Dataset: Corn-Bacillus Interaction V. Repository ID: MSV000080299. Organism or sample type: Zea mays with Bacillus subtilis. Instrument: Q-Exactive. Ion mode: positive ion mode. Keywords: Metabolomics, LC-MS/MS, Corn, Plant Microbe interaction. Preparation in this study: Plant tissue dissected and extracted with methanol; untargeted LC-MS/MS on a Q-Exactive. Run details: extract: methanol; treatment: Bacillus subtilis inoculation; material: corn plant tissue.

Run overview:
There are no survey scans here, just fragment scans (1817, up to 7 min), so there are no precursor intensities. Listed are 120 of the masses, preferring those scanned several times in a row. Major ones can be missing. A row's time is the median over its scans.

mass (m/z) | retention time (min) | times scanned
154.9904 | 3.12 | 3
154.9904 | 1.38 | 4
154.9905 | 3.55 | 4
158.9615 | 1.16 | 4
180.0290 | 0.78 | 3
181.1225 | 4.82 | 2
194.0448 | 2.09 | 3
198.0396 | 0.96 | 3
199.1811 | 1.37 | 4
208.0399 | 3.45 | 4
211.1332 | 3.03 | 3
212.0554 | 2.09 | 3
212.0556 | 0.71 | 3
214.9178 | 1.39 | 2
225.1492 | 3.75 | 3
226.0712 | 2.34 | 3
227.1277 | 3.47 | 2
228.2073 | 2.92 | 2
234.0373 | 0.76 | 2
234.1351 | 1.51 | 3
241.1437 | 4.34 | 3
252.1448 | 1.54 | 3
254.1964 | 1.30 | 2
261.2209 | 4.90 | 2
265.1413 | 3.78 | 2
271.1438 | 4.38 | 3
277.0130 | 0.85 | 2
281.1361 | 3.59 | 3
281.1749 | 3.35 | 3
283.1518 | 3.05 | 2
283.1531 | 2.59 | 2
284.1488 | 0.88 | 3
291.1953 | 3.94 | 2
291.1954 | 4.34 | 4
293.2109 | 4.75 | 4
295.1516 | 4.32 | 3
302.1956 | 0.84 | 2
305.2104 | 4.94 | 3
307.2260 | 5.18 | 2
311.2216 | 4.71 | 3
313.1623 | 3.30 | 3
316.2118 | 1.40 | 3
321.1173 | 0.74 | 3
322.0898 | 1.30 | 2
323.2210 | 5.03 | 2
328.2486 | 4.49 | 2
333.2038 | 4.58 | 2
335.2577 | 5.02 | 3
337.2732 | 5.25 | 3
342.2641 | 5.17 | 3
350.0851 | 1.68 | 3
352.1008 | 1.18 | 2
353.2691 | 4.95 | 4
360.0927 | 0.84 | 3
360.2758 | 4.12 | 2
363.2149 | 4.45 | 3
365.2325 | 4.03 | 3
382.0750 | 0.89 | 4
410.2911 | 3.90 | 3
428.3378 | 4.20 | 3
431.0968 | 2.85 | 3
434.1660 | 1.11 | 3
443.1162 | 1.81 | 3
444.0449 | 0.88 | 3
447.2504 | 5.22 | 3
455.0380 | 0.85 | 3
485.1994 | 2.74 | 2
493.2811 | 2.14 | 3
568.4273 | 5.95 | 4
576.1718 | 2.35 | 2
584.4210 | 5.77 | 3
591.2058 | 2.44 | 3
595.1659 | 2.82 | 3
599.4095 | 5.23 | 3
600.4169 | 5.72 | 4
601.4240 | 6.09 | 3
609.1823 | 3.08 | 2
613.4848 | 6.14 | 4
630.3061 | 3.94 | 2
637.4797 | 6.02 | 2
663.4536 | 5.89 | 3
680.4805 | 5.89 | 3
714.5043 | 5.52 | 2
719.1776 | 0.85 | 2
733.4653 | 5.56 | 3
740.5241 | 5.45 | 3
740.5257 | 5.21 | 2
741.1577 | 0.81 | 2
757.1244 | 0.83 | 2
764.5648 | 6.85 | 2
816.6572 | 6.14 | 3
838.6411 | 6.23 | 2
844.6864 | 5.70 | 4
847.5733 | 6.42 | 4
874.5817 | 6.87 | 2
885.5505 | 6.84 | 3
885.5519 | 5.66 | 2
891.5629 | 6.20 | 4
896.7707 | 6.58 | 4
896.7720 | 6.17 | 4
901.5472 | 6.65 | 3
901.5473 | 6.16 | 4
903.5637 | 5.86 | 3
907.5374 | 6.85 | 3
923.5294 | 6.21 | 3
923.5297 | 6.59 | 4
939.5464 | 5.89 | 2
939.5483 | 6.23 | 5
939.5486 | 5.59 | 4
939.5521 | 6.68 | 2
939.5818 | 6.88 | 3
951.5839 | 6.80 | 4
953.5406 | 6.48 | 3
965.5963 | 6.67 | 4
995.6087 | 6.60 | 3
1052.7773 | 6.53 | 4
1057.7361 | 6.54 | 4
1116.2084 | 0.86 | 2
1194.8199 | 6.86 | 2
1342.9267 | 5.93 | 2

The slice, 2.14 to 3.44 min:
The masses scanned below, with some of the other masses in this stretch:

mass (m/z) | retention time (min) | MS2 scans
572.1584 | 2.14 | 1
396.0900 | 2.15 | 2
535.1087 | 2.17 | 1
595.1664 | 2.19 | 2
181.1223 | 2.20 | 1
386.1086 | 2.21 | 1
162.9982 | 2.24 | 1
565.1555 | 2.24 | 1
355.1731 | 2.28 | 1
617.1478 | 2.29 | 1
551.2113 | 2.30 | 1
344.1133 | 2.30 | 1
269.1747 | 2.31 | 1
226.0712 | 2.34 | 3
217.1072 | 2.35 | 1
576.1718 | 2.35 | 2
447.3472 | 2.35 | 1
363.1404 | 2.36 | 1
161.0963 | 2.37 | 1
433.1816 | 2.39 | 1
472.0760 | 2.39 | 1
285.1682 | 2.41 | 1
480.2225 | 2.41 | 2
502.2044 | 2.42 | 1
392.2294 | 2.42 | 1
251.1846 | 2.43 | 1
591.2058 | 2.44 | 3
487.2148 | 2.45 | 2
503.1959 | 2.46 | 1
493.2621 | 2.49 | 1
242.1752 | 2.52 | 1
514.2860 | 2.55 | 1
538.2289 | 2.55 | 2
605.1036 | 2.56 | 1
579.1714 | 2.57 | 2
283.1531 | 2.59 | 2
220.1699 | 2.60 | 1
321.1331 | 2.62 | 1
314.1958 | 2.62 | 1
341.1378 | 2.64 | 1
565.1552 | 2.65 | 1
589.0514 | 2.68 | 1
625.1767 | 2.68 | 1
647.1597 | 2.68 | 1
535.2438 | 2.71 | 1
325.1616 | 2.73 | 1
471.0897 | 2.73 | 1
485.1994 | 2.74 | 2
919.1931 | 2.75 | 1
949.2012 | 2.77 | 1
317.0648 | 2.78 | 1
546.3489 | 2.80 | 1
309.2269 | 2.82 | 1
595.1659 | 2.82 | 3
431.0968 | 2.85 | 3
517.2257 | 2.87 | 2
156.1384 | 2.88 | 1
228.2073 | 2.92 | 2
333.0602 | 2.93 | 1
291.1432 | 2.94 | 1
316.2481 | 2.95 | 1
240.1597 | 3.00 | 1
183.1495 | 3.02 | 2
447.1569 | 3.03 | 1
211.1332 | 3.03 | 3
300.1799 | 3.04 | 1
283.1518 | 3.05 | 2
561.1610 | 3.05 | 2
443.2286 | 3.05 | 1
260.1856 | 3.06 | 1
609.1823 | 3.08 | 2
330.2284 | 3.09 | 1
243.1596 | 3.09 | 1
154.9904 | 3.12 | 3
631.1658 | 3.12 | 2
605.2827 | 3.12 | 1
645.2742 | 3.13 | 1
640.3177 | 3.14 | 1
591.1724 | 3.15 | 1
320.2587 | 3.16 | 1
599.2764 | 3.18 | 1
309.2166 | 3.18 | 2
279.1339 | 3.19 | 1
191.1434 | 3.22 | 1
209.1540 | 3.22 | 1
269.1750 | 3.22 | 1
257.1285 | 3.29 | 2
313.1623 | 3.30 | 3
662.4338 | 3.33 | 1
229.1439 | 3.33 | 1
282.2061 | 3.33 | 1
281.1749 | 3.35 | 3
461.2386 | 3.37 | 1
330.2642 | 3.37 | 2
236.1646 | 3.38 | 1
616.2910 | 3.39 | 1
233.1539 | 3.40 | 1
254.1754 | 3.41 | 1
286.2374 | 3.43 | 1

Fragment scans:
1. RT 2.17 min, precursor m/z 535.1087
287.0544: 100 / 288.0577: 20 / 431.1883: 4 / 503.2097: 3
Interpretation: Ion formula C24H23O14+; adduct and structure open. (p = 1.00). Likely class: Flavonoids.
Annotated peaks:
287.0544 C15H11O6+

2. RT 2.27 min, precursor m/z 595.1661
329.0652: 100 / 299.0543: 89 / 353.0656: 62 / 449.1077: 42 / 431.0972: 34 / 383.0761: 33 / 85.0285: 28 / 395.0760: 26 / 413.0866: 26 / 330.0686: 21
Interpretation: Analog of isovitexin 2''-O-rhamnoside (CC1OC(OC2C(c3c(O)cc4oc(-c5ccc(O)cc5)cc(=O)c4c3O)OC(CO)C(O)C2O)C(O)C(O)C1O); mass difference +15.9949, +O. So [M+H]+ of C27H30O15. Probably an extra oxygen (hydroxylated or oxidized form); the site is not known.
Annotated peaks:
85.0285 C4H5O2+
299.0543 C16H11O6+
329.0652 C17H13O7+
353.0656 C19H13O7+
383.0761 C20H15O8+
413.0866 C21H17O9+
431.0972 C21H19O10+
449.1077 C21H21O11+

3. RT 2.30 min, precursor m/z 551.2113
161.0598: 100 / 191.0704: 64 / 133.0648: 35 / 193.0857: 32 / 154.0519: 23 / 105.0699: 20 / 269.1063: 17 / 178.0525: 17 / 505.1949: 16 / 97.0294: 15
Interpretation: Ion formula C27H35O12+; adduct and structure open. (p = 0.94).
Annotated peaks:
105.0699 C8H9+
133.0648 C9H9O+
161.0598 C10H9O2+
191.0704 C11H11O3+
193.0857 C11H13O3+

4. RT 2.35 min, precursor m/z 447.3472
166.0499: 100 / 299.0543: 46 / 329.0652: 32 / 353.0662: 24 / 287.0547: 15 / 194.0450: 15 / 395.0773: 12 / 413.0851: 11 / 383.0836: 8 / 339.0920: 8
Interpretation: Tentative composition C28H47O4+. This scan alone may not settle the call. Some main peaks are unassigned, so the spectrum may be mixed.

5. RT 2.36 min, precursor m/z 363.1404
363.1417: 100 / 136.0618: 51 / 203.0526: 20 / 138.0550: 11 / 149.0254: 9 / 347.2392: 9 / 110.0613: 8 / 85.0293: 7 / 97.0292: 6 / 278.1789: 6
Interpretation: Tentative composition C17H24NaO7+. This scan alone may not settle the call.

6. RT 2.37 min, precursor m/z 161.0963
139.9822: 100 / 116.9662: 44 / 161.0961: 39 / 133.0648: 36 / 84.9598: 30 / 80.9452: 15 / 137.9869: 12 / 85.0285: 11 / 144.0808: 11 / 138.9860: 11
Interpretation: Tentative composition C11H13O+. This scan alone may not settle the call. Some main peaks are unassigned, so the spectrum may be mixed.

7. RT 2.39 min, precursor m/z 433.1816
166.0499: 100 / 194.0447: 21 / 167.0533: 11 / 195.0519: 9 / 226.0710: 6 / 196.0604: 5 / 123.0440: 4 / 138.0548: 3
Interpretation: C18H29N2O10+; most likely C18H25NO10 as [M+NH4]+. No structure assigned. This scan alone may not settle the call. (p = 0.76).
Annotated peaks:
166.0499 C8H8NO3+
194.0447 C9H8NO4+
196.0604 C9H10NO4+
226.0710 C10H12NO5+

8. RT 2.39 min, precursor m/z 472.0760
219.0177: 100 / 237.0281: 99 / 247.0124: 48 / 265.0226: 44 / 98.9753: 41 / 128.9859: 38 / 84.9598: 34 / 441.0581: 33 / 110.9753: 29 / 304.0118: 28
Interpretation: Reads as metal adduct ion. (p = 0.78)

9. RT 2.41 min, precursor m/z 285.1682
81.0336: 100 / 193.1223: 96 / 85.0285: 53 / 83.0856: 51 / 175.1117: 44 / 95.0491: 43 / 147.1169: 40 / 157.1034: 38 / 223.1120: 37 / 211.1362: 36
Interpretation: By mass alone: 147.1169 C11H15+, 95.0491 C6H7O+, 85.0285 C4H5O2+, 83.0856 C6H11+, 81.0336 C5H5O+.

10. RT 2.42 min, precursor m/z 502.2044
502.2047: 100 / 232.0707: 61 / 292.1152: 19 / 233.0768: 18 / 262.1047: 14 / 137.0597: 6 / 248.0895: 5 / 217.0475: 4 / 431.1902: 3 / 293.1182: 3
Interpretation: C24H33NNaO9+; most likely C24H33NO9 as [M+Na]+. No structure assigned. (p = 0.77).
Candidates for C24H33NO9 [M+Na]+, with the chance of each:
COc1cc(C(NCCO)C(CO)Oc2c(OC)cc(C=CCO)cc2OC)cc(OC)c1O (in silico) (20%)
other (80%)
Annotated peaks:
137.0597 C8H9O2+
217.0475 C10H10NaO4+
232.0707 C11H13NaO4+•
248.0895 C11H15NNaO4+
262.1047 C12H17NNaO4+
292.1152 C13H19NNaO5+
502.2047 C24H33NNaO9+ (precursor)

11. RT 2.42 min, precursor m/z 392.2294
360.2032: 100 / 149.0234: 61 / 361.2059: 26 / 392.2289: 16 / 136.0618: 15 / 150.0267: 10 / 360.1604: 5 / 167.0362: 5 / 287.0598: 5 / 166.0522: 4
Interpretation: Losses from the precursor: CH4O to 360.2032. By mass alone: 136.0618 C5H6N5+. Candidate ion formulas, none certain: C19H30N5O4+ 0.09.

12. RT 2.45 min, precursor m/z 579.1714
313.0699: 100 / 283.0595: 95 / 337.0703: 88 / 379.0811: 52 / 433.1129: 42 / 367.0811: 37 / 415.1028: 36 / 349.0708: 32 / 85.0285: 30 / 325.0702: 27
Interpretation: Ion formula C27H31O14+; adduct and structure open. (p = 1.00).
Annotated peaks:
85.0285 C4H5O2+
283.0595 C16H11O5+
313.0699 C17H13O6+
325.0702 C18H13O6+
337.0703 C19H13O6+
367.0811 C20H15O7+
415.1028 C21H19O9+
433.1129 C21H21O10+

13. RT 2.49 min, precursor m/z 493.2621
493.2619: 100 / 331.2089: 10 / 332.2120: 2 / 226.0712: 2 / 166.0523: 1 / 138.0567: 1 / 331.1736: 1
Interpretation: C21H42NaO11+; most likely C21H42O11 as [M+Na]+. No structure assigned. (p = 0.93).
Annotated peaks:
331.1736 C14H28NaO7+
331.2089 C15H32NaO6+
493.2619 C21H42NaO11+ (precursor)

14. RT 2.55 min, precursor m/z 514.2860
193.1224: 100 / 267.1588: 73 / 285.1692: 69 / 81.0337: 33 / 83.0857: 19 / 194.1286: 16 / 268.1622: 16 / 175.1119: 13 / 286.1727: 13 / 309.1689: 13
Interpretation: C22H44NO12+; most likely C22H40O12 as [M+NH4]+. No structure assigned. (p = 0.93).
Annotated peaks:
81.0337 C5H5O+
83.0857 C6H11+
175.1119 C12H15O+
193.1224 C12H17O2+
267.1588 C15H23O4+

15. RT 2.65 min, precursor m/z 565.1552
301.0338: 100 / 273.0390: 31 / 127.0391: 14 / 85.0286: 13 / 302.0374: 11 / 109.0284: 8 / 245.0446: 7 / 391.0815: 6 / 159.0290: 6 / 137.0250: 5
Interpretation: C26H29O14+; most likely C26H28O14 as [M+H]+. No structure assigned. (p = 0.94).
Annotated peaks:
85.0286 C4H5O2+
109.0284 C6H5O2+
127.0391 C6H7O3+
159.0290 C6H7O5+
245.0446 C13H9O5+
273.0390 C14H9O6+
301.0338 C15H9O7+

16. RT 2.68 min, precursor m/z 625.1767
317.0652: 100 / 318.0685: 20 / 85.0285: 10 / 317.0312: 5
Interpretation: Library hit: isorhamnetin-3-O-rutinoside; C28H32O16; [M+H]+; COc1cc(-c2oc3cc(O)cc(O)c3c(=O)c2OC2OC(COC3OC(C)C(O)C(O)C3O)C(O)C(O)C2O)ccc1O. Alternative with the same formula: Isorhamnetin 3-O-neohesperidoside (COc1cc(-c2oc3cc(O)cc(O)c3c(=O)c2OC2OC(CO)C(O)C(O)C2OC2OC(C)C(O)C(O)C2O)ccc1O). Class: Phenylpropanoids and polyketides > Flavonoids.
Annotated peaks:
85.0285 C4H5O2+
317.0652 C16H13O7+

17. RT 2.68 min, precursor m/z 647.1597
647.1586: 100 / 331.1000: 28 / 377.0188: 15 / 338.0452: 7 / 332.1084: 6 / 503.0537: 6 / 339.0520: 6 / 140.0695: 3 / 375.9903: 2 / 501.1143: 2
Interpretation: Elutes with scan 16, and the two masses fit one molecule, C28H32O16, as [M+H]+ there and [M+Na]+ here. [M+Na]+ of C28H32O16: isorhamnetin-3-O-rutinoside, COc1cc(-c2oc3cc(O)cc(O)c3c(=O)c2OC2OC(COC3OC(C)C(O)C(O)C3O)C(O)C(O)C2O)ccc1O, or an isomer much like it. (p = 0.93). Likely class: Flavonoids.
Candidates for C28H32O16 [M+Na]+, with the chance of each:
isorhamnetin-3-O-rutinoside, COc1cc(-c2oc3cc(O)cc(O)c3c(=O)c2OC2OC(COC3OC(C)C(O)C(O)C3O)C(O)C(O)C2O)ccc1O (37%)
Isorhamnetin 3-O-neohesperidoside, COc1cc(-c2oc3cc(O)cc(O)c3c(=O)c2OC2OC(CO)C(O)C(O)C2OC2OC(C)C(O)C(O)C2O)ccc1O (7%)
7-O-Methylrutin, COc1cc(O)c2c(=O)c(OC3OC(COC4OC(C)C(O)C(O)C4O)C(O)C(O)C3O)c(-c3ccc(O)c(O)c3)oc2c1 (6%)
Azaleatin 3-rutinoside, COc1cc(O)cc2oc(-c3ccc(O)c(O)c3)c(OC3OC(COC4OC(C)C(O)C(O)C4O)C(O)C(O)C3O)c(=O)c12 (4%)
other (46%)
Annotated peaks:
331.1000 C12H20NaO9+
339.0520 C9H16NaO12+
647.1586 C28H32NaO16+ (precursor)

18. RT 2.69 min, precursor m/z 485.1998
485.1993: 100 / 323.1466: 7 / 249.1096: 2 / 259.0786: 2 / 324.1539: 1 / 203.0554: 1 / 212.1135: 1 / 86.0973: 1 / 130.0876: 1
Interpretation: C21H34NaO11+; most likely C21H34O11 as [M+Na]+. No structure assigned. (p = 0.99).
Annotated peaks:
203.0554 C8H11O6+
249.1096 C12H18NaO4+
259.0786 C9H16NaO7+
323.1466 C15H24NaO6+
485.1993 C21H34NaO11+ (precursor)

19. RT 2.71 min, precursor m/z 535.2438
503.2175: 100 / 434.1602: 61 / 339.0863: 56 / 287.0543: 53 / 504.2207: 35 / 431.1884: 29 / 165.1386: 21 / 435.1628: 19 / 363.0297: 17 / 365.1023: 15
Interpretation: Tentative composition C30H35N2O7+. (p = 0.72).
Annotated peaks:
165.1386 C10H17N2+
287.0543 C15H11O6+
339.0863 C19H15O6+
365.1023 C21H17O6+
434.1602 C25H24NO6+
503.2175 C29H31N2O6+

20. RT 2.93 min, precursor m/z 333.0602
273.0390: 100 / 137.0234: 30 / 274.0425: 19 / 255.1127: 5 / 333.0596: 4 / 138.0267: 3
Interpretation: C16H13O8+; most likely C16H12O8 as [M+H]+. No structure assigned. (p = 0.93).
Candidates for C16H12O8 [M+H]+, with the chance of each:
COC(=O)C12Oc3cccc(O)c3C(=O)C1=C(O)OC=C(C)C2=O (13%)
COC1(C(=O)c2ccc(O)c(O)c2)Oc2cc(O)cc(O)c2C1=O (4%)
Xanthepinone, COC(=O)C1(O)C(=O)C(C)=COc2oc3cccc(O)c3c(=O)c21 (3%)
other (80%)
Annotated peaks:
137.0234 C7H5O3+
273.0390 C14H9O6+
333.0596 C16H13O8+ (precursor)

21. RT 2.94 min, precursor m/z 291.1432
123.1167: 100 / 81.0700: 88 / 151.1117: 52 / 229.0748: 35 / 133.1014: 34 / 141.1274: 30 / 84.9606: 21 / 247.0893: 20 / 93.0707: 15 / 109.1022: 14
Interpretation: C13H23O7+; most likely C13H22O7 as [M+H]+. No structure assigned. (p = 0.97).
Annotated peaks:
81.0700 C6H9+
93.0707 C7H9+
123.1167 C9H15+
133.1014 C10H13+
141.1274 C9H17O+
151.1117 C10H15O+

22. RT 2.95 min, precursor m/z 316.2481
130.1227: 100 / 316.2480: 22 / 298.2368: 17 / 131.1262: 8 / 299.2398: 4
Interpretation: Ion formula C17H34NO4+; adduct and structure open. (p = 1.00).
Annotated peaks:
130.1227 C7H16NO+
298.2368 C17H32NO3+
316.2480 C17H34NO4+ (precursor)

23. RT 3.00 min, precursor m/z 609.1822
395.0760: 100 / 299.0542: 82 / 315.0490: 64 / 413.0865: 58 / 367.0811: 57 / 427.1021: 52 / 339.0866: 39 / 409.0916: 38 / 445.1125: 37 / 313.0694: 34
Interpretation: Tentative: Diosmin (C28H32O15, [M+H]+), COc1ccc(-c2cc(=O)c3c(O)cc(OC4OC(COC5OC(C)C(O)C(O)C5O)C(O)C(O)C4O)cc3o2)cc1O, or a close isomer. Compound class: Phenylpropanoids and polyketides / Flavonoids.
Annotated peaks:
339.0866 C19H15O6+
367.0811 C20H15O7+
413.0865 C21H17O9+
445.1125 C22H21O10+

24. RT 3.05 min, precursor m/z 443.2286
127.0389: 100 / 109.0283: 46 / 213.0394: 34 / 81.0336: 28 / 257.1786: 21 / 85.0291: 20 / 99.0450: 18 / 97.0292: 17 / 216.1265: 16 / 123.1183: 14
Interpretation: Ion formula C22H35O9+; adduct and structure open. (p = 0.95).
Annotated peaks:
81.0336 C5H5O+
85.0291 C4H5O2+
97.0292 C5H5O2+
99.0450 C5H7O2+
109.0283 C6H5O2+
127.0389 C6H7O3+
213.0394 C9H9O6+

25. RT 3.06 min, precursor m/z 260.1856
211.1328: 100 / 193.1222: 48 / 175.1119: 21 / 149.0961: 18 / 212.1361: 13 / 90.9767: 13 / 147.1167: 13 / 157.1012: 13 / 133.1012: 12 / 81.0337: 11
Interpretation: C13H26NO4+; most likely C13H22O4 as [M+NH4]+. No structure assigned. (p = 0.98).
Annotated peaks:
81.0337 C5H5O+
133.1012 C10H13+
147.1167 C11H15+
149.0961 C10H13O+
157.1012 C12H13+
175.1119 C12H15O+
193.1222 C12H17O2+
211.1328 C12H19O3+

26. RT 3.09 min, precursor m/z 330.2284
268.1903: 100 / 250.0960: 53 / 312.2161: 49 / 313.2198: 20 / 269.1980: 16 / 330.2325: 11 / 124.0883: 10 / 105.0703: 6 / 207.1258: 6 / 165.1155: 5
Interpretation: Tentative composition C17H32NO5+. (p = 0.86).
Annotated peaks:
105.0703 C8H9+
268.1903 C15H26NO3+
312.2161 C17H30NO4+

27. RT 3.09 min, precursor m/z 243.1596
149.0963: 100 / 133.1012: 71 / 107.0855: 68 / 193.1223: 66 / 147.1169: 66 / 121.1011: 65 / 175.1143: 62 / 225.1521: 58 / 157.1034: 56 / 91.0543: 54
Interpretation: Elutes with scan 25, and the two masses fit one molecule, C13H22O4, as [M+NH4]+ there and [M+H]+ here. So this ion is probably C13H23O4+.
Annotated peaks:
91.0543 C7H7+
107.0855 C8H11+
121.1011 C9H13+
133.1012 C10H13+
147.1169 C11H15+
149.0963 C10H13O+
193.1223 C12H17O2+

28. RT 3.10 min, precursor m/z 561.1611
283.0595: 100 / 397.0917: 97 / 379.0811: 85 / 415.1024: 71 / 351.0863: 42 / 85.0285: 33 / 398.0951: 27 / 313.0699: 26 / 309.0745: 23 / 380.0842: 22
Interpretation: [M+H]+ of C27H28O13: cassiaoccidentalin A, CC1OC(c2c(O)cc3oc(-c4ccc(O)cc4)cc(=O)c3c2O)C(OC2OC(C)C(O)C(O)C2O)C(=O)C1O, or an isomer much like it. (p = 0.92). Likely class: Flavonoids.
Candidates for C27H28O13 [M+H]+, with the chance of each:
cassiaoccidentalin A, CC1OC(c2c(O)cc3oc(-c4ccc(O)cc4)cc(=O)c3c2O)C(OC2OC(C)C(O)C(O)C2O)C(=O)C1O (17%)
CC1OC(c2c(O)cc(O)c3c(=O)cc(-c4ccc(O)cc4)oc23)C(OC2OC(C)C(O)C(O)C2O)C(=O)C1O (4%)
other (79%)
Annotated peaks:
85.0285 C4H5O2+
283.0595 C16H11O5+
309.0745 C18H13O5+
313.0699 C17H13O6+
351.0863 C20H15O6+
379.0811 C21H15O7+
397.0917 C21H17O8+
415.1024 C21H19O9+

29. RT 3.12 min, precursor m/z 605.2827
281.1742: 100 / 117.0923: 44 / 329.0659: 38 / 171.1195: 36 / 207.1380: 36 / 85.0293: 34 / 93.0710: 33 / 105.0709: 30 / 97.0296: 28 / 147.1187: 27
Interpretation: No annotation.

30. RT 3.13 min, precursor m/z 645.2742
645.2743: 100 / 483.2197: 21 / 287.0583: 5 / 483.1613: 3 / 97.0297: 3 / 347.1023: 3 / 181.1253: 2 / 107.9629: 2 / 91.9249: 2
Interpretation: C28H46NaO15+; most likely C28H46O15 as [M+Na]+. No structure assigned. Another ion of the same compound would help confirm this. (p = 0.91).
Annotated peaks:
483.2197 C22H36NaO10+
645.2743 C28H46NaO15+ (precursor)

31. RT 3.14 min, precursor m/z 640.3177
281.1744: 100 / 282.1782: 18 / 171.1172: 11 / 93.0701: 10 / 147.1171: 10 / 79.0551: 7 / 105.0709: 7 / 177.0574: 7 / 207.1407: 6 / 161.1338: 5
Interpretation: Appears at about the same time as scan 30, and together they fit one molecule, C28H46O15, as [M+Na]+ there and [M+NH4]+ here. That would make the ion C28H50NO15+.
Annotated peaks:
79.0551 C6H7+
93.0701 C7H9+
147.1171 C11H15+
171.1172 C13H15+
281.1744 C16H25O4+

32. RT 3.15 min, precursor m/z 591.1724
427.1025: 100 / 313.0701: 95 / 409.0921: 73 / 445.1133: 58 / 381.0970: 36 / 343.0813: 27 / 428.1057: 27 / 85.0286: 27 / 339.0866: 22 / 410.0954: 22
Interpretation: Appears at about the same time as scan 23, and together they fit one molecule, C28H32O15, as [M+H]+ there and [M+H-H2O]+ here. The ion is then C28H31O14+.
Candidates for C28H30O14 [M+H]+, with the chance of each:
COc1cc(-c2cc(=O)c3c(O)c(C4OC(C)C(O)C(=O)C4OC4OC(C)C(O)C(O)C4O)c(O)cc3o2)ccc1O (in silico) (13%)
other (87%)
Annotated peaks:
85.0286 C4H5O2+
313.0701 C17H13O6+
339.0866 C19H15O6+
343.0813 C18H15O7+
381.0970 C21H17O7+
409.0921 C22H17O8+
427.1025 C22H19O9+
445.1133 C22H21O10+

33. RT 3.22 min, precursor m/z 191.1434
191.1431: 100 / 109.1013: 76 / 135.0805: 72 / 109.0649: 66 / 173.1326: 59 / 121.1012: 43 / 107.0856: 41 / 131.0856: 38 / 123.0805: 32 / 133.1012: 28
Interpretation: Ion formula C13H19O+; adduct and structure open. (p = 0.99).
Annotated peaks:
107.0856 C8H11+
109.0649 C7H9O+
109.1013 C8H13+
121.1012 C9H13+
123.0805 C8H11O+
131.0856 C10H11+
133.1012 C10H13+
135.0805 C9H11O+
173.1326 C13H17+
191.1431 C13H19O+ (precursor)

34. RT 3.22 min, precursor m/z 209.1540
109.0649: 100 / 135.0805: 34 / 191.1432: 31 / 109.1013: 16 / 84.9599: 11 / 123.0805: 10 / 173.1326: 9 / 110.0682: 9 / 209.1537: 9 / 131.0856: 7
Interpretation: Ion formula C13H21O2+; adduct and structure open. (p = 1.00).
Annotated peaks:
109.0649 C7H9O+
109.1013 C8H13+
123.0805 C8H11O+
131.0856 C10H11+
135.0805 C9H11O+
173.1326 C13H17+
191.1432 C13H19O+
209.1537 C13H21O2+ (precursor)

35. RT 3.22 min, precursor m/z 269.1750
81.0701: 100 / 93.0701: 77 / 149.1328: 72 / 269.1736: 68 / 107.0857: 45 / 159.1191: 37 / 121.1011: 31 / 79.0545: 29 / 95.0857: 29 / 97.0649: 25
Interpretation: Ion formula C15H25O4+; adduct and structure open. (p = 1.00).
Annotated peaks:
79.0545 C6H7+
81.0701 C6H9+
93.0701 C7H9+
95.0857 C7H11+
97.0649 C6H9O+
107.0857 C8H11+
121.1011 C9H13+
149.1328 C11H17+
269.1736 C15H25O4+ (precursor)

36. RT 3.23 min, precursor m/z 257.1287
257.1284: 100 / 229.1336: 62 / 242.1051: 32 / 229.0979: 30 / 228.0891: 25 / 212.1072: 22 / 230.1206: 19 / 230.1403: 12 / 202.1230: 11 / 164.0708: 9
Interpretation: Ion formula C15H17N2O2+; adduct and structure open. (p = 1.00).
Annotated peaks:
164.0708 C9H10NO2+
202.1230 C13H16NO+
212.1072 C14H14NO+
228.0891 C13H12N2O2+•
229.0979 C13H13N2O2+
229.1336 C14H17N2O+
242.1051 C14H14N2O2+•
257.1284 C15H17N2O2+ (precursor)

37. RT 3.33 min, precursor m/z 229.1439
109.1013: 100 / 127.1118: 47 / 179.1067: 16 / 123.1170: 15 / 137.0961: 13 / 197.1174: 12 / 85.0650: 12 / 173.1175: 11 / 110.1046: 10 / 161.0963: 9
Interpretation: C12H21O4+; most likely C12H20O4 as [M+H]+. No structure assigned. (p = 0.97). Likely class: Keto acids and derivatives.
Annotated peaks:
85.0650 C5H9O+
109.1013 C8H13+
123.1170 C9H15+
127.1118 C8H15O+
137.0961 C9H13O+
161.0963 C11H13O+
173.1175 C9H17O3+
179.1067 C11H15O2+
197.1174 C11H17O3+

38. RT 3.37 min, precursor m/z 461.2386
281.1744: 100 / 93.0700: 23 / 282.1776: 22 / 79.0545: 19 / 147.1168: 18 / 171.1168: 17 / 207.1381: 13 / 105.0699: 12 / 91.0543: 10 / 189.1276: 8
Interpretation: C22H37O10+; most likely C22H36O10 as [M+H]+. No structure assigned. (p = 0.95).
Annotated peaks:
79.0545 C6H7+
91.0543 C7H7+
93.0700 C7H9+
105.0699 C8H9+
147.1168 C11H15+
171.1168 C13H15+
189.1276 C13H17O+
207.1381 C13H19O2+
281.1744 C16H25O4+

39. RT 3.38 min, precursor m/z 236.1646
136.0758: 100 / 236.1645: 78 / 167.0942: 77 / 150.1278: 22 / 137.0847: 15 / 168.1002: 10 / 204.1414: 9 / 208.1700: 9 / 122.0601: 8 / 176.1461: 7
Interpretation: Ion formula C14H22NO2+; adduct and structure open. (p = 0.99).
Annotated peaks:
122.0601 C7H8NO+
136.0758 C8H10NO+
150.1278 C10H16N+
167.0942 C9H13NO2+•
208.1700 C13H22NO+
236.1645 C14H22NO2+ (precursor)

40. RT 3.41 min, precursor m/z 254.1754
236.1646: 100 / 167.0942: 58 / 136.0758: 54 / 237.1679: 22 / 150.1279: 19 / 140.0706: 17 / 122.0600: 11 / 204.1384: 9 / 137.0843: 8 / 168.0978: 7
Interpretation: C14H24NO3+; most likely C14H23NO3 as [M+H]+. No structure assigned. (p = 0.95).
Annotated peaks:
122.0600 C7H8NO+
136.0758 C8H10NO+
140.0706 C7H10NO2+
150.1279 C10H16N+
167.0942 C9H13NO2+•
204.1384 C13H18NO+
236.1646 C14H22NO2+

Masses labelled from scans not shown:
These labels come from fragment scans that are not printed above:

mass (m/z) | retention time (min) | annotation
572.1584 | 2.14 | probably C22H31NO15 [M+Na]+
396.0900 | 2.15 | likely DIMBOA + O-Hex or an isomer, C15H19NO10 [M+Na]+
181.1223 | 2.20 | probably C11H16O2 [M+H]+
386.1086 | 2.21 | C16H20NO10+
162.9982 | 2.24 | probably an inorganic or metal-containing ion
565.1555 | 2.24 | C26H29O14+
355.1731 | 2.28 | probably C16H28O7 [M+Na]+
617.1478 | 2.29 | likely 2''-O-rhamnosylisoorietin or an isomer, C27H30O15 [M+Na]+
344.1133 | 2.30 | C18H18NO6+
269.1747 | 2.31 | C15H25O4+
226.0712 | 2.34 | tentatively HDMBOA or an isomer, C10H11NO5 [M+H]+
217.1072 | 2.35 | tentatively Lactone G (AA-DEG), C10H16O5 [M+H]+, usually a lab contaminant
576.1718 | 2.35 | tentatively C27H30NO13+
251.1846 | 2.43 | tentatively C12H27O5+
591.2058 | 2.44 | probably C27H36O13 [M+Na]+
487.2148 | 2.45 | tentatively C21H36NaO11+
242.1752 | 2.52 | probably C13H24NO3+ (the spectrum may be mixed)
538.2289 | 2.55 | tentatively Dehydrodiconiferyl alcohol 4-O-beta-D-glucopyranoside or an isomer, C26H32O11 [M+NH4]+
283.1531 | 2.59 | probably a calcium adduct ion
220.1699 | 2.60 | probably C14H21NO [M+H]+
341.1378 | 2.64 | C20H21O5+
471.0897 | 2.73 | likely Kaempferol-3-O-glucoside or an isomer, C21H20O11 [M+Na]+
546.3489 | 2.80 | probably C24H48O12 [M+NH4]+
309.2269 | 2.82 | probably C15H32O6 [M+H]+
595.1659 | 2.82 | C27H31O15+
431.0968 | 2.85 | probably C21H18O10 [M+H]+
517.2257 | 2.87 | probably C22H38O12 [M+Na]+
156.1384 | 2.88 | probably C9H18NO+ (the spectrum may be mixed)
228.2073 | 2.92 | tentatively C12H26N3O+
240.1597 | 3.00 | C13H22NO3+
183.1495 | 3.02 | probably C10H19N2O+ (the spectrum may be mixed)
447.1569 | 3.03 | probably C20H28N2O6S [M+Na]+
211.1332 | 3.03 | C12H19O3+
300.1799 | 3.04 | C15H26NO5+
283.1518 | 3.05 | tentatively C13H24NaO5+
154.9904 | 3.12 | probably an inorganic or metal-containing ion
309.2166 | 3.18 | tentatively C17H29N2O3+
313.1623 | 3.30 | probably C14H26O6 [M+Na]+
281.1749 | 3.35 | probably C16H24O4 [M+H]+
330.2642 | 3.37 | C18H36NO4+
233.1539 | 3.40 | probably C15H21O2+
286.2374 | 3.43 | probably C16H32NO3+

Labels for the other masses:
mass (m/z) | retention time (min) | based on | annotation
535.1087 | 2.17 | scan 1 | C24H23O14+
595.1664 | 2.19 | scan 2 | probably C27H30O15 [M+H]+
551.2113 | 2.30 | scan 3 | C27H35O12+
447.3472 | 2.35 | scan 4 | tentatively C28H47O4+ (the spectrum may be mixed)
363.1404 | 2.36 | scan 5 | tentatively C17H24NaO7+
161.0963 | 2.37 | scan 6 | tentatively C11H13O+ (the spectrum may be mixed)
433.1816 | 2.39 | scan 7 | probably C18H25NO10 [M+NH4]+
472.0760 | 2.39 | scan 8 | probably a metal adduct ion
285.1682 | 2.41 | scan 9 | no label
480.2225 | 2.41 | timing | probably [M+H]+ of the molecule that gives 502.2044 (C24H33NO9)
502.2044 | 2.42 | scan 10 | probably C24H33NO9 [M+Na]+
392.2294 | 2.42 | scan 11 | no label
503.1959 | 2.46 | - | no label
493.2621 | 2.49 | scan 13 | probably C21H42O11 [M+Na]+
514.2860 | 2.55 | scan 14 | probably C22H40O12 [M+NH4]+
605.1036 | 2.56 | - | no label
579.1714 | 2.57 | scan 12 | C27H31O14+
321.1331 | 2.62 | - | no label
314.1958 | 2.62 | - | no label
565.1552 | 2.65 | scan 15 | probably C26H28O14 [M+H]+
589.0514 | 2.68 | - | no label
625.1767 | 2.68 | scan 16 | putatively isorhamnetin-3-O-rutinoside or an isomer, C28H32O16 [M+H]+
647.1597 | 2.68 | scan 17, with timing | probably [M+Na]+ of the molecule that gives 625.1767 (putatively isorhamnetin-3-O-rutinoside or an isomer)
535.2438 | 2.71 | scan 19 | tentatively C30H35N2O7+
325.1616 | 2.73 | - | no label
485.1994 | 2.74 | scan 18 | probably C21H34O11 [M+Na]+
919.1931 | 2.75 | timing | probably [2M+Na]+ of the molecule that gives 471.0897 (likely Kaempferol-3-O-glucoside or an isomer)
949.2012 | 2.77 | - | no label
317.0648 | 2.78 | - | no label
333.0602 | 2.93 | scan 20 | probably C16H12O8 [M+H]+
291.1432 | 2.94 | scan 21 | probably C13H22O7 [M+H]+
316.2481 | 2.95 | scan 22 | C17H34NO4+
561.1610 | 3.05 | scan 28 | cassiaoccidentalin A or an isomer, C27H28O13 [M+H]+
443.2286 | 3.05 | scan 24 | C22H35O9+
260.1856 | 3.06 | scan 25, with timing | probably [M+NH4]+ of the molecule that gives 243.1596 (C13H22O4)
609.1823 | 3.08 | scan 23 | tentatively Diosmin or an isomer, C28H32O15 [M+H]+
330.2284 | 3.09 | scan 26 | tentatively C17H32NO5+
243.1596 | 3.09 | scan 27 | probably C13H22O4 [M+H]+
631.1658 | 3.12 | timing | probably [M+Na]+ of the molecule that gives 609.1823 (tentatively Diosmin or an isomer)
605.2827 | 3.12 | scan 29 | no label
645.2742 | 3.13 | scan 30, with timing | probably [M+Na]+ of the molecule that gives 640.3177 (C28H46O15)
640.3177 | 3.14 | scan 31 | probably C28H46O15 [M+NH4]+
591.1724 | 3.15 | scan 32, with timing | probably [M+H-H2O]+ of the molecule that gives 609.1823 (tentatively Diosmin or an isomer)
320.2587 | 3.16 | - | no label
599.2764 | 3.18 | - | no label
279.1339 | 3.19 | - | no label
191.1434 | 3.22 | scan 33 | C13H19O+
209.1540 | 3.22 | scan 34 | C13H21O2+
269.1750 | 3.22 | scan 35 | C15H25O4+
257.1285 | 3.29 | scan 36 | C15H17N2O2+
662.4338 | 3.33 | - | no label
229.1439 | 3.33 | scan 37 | probably C12H20O4 [M+H]+
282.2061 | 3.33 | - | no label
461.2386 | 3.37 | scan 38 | probably C22H36O10 [M+H]+
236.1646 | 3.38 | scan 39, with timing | probably [M+H-H2O]+ of the molecule that gives 254.1754 (C14H23NO3)
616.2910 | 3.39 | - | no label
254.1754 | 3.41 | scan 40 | probably C14H23NO3 [M+H]+

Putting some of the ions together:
- At 2.42 min, 2 masses probably come from one molecule, C24H33NO9: 502.2044 [M+Na]+ and 480.2225 [M+H]+.
- At 2.68 min, 2 masses probably come from one molecule, putatively isorhamnetin-3-O-rutinoside or an isomer (C28H32O16): 625.1767 [M+H]+ and 647.1597 [M+Na]+.
- At 2.73 min, 2 masses probably come from one molecule, likely Kaempferol-3-O-glucoside or an isomer (C21H20O11): 471.0897 [M+Na]+ and 919.1931 [2M+Na]+.
- At 3.08 min, 3 masses probably come from one molecule, tentatively Diosmin or an isomer (C28H32O15): 609.1823 [M+H]+, 631.1658 [M+Na]+ and 591.1724 [M+H-H2O]+.
- At 3.09 min, 2 masses probably come from one molecule, C13H22O4: 243.1596 [M+H]+ and 260.1856 [M+NH4]+.
- At 3.14 min, 2 masses probably come from one molecule, C28H46O15: 640.3177 [M+NH4]+ and 645.2742 [M+Na]+.
- At 3.41 min, 2 masses probably come from one molecule, C14H23NO3: 254.1754 [M+H]+ and 236.1646 [M+H-H2O]+.